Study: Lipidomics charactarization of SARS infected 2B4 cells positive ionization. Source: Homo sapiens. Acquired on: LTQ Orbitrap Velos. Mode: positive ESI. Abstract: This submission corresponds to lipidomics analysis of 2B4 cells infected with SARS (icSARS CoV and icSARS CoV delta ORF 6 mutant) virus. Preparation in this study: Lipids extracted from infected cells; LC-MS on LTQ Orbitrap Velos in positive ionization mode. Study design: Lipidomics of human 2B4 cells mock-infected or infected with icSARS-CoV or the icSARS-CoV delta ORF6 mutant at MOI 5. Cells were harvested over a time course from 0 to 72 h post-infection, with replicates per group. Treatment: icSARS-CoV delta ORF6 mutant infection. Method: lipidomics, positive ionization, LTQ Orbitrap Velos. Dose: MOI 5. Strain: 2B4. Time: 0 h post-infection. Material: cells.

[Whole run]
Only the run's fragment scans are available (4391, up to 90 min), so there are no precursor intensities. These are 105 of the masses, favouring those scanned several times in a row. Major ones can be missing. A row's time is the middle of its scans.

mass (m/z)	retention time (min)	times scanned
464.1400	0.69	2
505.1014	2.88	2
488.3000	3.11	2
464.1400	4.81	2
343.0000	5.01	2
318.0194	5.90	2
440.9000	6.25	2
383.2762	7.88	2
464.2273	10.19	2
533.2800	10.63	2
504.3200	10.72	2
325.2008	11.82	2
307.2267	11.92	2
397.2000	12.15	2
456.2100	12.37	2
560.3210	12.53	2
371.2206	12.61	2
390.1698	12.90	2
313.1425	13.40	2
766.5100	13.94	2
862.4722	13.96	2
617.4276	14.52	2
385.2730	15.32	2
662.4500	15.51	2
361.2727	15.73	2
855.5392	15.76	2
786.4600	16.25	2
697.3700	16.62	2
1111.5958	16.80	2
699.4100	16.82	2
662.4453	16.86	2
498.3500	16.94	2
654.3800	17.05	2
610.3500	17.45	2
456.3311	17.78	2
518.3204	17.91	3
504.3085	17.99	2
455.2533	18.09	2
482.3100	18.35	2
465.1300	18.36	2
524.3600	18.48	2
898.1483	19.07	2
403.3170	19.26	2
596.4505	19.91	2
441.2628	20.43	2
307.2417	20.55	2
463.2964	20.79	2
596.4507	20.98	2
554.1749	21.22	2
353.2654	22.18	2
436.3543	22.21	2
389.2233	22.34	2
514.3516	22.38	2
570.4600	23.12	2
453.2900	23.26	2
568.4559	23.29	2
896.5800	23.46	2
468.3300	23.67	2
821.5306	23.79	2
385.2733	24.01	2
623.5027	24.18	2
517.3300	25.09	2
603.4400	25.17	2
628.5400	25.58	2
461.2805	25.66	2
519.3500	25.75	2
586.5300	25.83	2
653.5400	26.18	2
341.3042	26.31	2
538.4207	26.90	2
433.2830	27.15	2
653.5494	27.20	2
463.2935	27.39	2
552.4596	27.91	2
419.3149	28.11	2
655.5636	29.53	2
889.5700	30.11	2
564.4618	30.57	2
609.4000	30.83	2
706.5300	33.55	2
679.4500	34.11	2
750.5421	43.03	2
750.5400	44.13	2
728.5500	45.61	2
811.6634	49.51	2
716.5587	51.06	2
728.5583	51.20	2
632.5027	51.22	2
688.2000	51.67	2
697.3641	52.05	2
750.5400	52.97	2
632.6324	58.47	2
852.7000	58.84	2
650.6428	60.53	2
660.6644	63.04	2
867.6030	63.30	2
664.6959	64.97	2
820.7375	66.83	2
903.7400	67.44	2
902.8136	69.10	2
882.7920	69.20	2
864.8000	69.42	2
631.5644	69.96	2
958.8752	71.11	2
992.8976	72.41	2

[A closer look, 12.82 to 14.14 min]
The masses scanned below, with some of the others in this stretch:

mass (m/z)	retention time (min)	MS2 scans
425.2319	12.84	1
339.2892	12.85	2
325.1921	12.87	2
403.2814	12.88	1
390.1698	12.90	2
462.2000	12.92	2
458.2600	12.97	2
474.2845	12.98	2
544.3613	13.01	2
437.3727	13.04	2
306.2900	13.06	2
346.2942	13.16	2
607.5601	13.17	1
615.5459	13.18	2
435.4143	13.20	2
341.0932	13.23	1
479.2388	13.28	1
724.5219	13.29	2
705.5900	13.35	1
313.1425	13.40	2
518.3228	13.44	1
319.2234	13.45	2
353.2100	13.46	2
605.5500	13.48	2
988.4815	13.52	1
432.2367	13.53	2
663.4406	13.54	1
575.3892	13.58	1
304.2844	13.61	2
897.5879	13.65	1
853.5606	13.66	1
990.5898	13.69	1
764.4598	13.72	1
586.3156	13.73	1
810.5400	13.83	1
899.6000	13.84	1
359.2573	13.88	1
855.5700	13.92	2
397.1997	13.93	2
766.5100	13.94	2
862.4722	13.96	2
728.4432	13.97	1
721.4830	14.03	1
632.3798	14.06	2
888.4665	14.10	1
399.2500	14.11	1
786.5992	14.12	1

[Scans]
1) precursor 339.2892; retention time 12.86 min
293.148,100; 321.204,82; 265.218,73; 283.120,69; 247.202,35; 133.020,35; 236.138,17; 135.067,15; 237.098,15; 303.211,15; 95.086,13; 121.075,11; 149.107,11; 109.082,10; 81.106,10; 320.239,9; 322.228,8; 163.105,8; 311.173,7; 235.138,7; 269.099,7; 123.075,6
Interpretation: Ion formula C21H39O3+; adduct and structure open. A better scan would help confirm this. Some main peaks are unassigned, so the spectrum may be mixed.

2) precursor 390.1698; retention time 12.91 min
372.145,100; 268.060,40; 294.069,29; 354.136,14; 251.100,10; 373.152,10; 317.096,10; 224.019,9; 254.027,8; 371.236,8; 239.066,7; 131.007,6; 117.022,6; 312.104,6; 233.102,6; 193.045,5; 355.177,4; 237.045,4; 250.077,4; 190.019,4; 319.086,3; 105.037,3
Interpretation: Ion formula C24H24NO4+; adduct and structure open. A better scan would help confirm this. Some main peaks are unassigned, so the spectrum may be mixed.

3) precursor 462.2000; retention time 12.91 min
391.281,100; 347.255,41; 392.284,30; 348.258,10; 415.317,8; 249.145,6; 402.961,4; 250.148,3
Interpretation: Ion formula probably C26H28N3O5+. A better scan would help confirm this.

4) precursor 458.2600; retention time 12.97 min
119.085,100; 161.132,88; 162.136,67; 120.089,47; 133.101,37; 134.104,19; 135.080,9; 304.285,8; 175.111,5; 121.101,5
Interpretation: Small ions: 161.132 C12H17+, 133.101 C10H13+, 119.085 C9H11+.

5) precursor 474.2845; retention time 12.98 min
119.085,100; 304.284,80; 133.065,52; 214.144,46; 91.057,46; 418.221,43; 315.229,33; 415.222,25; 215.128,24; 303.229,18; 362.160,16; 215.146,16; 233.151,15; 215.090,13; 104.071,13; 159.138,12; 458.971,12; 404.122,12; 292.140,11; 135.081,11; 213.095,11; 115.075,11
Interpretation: Precursor loses C4H8 to 418.221. Small ions: 159.138 C9H19O2+, 135.081 C9H11O+, 119.085 C9H11+, 104.071 C4H10NO2+.

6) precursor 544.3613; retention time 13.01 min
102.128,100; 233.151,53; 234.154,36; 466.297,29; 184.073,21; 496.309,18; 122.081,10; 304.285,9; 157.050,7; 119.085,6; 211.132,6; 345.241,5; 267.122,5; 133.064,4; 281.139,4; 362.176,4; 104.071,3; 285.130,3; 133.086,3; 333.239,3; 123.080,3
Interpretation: Small ions: 122.081 C4H12NO3+, 119.085 C9H11+, 102.128 C6H16N+.

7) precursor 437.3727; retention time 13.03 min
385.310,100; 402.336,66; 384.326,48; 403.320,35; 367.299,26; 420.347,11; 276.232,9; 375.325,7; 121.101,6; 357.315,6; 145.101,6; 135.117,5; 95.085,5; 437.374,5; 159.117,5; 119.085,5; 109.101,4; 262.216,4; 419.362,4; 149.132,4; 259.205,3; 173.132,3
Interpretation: Precursor loses NH3 to 420.347, H2O + NH3 to 402.336. Ion formula probably C26H49N2O3+. A better scan would help confirm this. Some main peaks are unassigned, so the spectrum may be mixed.

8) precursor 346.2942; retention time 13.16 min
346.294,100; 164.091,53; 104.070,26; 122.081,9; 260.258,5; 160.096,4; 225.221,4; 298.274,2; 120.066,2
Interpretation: Ion formula C19H40NO4+; adduct and structure open. (p = 0.94)

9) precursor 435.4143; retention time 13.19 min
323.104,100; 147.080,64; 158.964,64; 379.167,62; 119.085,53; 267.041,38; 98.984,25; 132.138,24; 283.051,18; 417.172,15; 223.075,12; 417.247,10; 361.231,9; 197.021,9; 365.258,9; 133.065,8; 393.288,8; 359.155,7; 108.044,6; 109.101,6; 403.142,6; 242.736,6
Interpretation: Small ions: 132.138 C7H18NO+, 119.085 C9H11+, 109.101 C8H13+, 108.044 C6H6NO+.

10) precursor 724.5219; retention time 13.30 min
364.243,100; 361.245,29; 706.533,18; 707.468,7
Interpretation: Ion formula C41H75NO7P+; adduct and structure open. A better scan would help confirm this.

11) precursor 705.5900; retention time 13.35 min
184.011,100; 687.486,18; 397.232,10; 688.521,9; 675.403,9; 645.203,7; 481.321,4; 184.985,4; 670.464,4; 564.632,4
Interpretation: Ion formula probably C39H82N2O6P+.

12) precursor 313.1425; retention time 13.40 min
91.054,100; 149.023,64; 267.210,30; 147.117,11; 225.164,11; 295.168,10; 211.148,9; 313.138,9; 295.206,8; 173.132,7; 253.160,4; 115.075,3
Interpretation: Tentatively Benzyl butyl phthalate, CCCCOC(=O)c1ccccc1C(=O)OCc1ccccc1 or a related isomer (C19H20O4, [M+H]+). (p = 0.53) Class: Benzene and substituted derivatives.

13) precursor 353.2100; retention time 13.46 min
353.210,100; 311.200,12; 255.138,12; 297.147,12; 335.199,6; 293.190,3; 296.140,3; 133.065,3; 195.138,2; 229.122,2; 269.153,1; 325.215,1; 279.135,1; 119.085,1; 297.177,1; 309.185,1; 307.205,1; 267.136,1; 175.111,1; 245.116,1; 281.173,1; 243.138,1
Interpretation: Ion formula C23H29O3+; adduct and structure open. (p = 0.97)

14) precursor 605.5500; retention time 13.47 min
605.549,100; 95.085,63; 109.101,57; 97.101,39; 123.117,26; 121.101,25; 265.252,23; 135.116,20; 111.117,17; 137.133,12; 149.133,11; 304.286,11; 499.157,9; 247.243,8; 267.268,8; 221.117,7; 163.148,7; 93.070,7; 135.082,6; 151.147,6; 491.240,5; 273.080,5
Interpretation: Ion formula C39H73O4+; adduct and structure open. (p = 1.00) Class: Glycerolipids.

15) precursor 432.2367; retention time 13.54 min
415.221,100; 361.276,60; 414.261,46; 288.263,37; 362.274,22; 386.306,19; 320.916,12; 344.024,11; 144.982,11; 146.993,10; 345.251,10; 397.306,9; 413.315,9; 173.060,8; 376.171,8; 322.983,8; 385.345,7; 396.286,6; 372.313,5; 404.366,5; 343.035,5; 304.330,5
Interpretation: Ion formula probably C24H34NO6+. A better scan would help confirm this. Some main peaks are unassigned, so the spectrum may be mixed.

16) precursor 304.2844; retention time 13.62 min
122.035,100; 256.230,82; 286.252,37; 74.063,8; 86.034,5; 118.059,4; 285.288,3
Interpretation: Ion formula probably C17H38NO3+. A better scan would help confirm this.

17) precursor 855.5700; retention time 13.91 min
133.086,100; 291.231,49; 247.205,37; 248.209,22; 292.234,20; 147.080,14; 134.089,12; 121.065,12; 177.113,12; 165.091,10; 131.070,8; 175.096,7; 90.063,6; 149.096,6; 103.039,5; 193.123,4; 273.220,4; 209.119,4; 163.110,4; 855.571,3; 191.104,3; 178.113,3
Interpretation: Small ions: 149.096 C10H13O+, 121.065 C8H9O+, 103.039 C4H7O3+.

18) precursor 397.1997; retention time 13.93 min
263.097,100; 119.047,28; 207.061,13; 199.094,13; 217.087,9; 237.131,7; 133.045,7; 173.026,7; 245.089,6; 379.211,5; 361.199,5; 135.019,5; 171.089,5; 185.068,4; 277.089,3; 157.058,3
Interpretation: Ion formula C24H29O5+; adduct and structure open. A better scan would help confirm this. Some main peaks are unassigned, so the spectrum may be mixed.

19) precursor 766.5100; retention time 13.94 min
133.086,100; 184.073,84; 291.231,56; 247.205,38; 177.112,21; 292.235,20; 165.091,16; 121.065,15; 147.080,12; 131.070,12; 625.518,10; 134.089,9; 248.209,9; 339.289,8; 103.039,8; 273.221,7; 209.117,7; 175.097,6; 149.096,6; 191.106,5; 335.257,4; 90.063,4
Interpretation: Small ions: 149.096 C10H13O+, 133.086 C6H13O3+, 131.070 C6H11O3+, 121.065 C8H9O+, 103.039 C4H7O3+. Commonly read as 133.086 (polyethylene glycol unit), though other structures fit.

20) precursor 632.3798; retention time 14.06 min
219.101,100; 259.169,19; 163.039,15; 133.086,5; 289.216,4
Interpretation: Small ions: 133.086 C6H13O3+. Formula candidates: C35H54NO9+, score 0.28.

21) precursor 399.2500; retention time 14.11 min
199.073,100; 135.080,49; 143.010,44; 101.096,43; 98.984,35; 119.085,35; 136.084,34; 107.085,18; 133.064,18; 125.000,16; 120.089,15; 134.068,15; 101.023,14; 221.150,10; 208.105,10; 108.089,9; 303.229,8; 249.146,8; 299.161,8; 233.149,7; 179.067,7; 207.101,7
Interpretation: Tentatively Tri(butoxyethyl)phosphate, CCCCOCCOP(=O)(OCCOCCCC)OCCOCCCC (C18H39O7P, [M+H]+). (p = 0.56). Class: Organic phosphoric acids and derivatives.
Candidates for C18H39O7P [M+H]+, with the chance of each:
- Tri(butoxyethyl)phosphate, CCCCOCCOP(=O)(OCCOCCCC)OCCOCCCC: 61%
- tris[1-(2-methylpropoxy)ethyl] phosphate, CC(C)COC(C)OP(=O)(OC(C)OCC(C)C)OC(C)OCC(C)C: 16%
- other: 23%

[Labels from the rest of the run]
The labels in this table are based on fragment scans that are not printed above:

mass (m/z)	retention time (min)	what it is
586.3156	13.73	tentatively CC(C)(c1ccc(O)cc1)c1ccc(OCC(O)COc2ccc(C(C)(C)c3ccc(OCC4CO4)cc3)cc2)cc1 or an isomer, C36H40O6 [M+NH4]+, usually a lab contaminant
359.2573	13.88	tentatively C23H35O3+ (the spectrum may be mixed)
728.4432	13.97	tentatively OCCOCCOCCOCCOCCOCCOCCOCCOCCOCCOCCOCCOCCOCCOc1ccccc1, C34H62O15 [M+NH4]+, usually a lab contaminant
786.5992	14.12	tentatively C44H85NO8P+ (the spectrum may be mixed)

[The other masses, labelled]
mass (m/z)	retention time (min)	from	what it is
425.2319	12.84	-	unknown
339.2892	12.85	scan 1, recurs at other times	probably C21H39O3+ (the spectrum may be mixed) (perhaps background, or a peak's tail)
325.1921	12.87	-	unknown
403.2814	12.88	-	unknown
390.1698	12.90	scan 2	probably C24H24NO4+ (the spectrum may be mixed)
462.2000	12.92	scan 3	tentatively C26H28N3O5+
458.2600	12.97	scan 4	unknown
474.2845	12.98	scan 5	unknown
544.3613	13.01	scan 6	unknown
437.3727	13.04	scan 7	tentatively C26H49N2O3+ (the spectrum may be mixed)
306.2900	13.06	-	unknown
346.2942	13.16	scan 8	C19H40NO4+
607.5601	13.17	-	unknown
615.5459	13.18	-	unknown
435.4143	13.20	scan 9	unknown
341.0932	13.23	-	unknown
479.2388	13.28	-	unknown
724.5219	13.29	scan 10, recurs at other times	probably C41H75NO7P+ (perhaps background, or a peak's tail)
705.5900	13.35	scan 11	tentatively C39H82N2O6P+
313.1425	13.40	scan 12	tentatively Benzyl butyl phthalate or an isomer, C19H20O4 [M+H]+, usually a lab contaminant
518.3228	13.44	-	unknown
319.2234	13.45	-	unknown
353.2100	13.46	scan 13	C23H29O3+
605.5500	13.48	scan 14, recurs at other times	C39H73O4+ (perhaps background, or a peak's tail)
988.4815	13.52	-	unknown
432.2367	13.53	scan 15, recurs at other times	tentatively C24H34NO6+ (the spectrum may be mixed) (perhaps background, or a peak's tail)
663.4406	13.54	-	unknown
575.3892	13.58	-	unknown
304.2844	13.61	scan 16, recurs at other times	tentatively C17H38NO3+ (perhaps background, or a peak's tail)
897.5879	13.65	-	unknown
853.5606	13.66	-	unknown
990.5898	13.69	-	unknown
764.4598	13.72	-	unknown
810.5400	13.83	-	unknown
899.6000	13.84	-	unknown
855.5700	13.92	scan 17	unknown
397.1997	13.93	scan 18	probably C24H29O5+ (the spectrum may be mixed)
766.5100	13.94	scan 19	unknown
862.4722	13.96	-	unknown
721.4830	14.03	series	likely a PEG-type polymer or detergent, one of a series 44.026 Da apart in neutral mass
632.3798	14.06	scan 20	unknown
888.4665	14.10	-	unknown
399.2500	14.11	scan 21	tentatively Tri(butoxyethyl)phosphate, C18H39O7P [M+H]+, usually a lab contaminant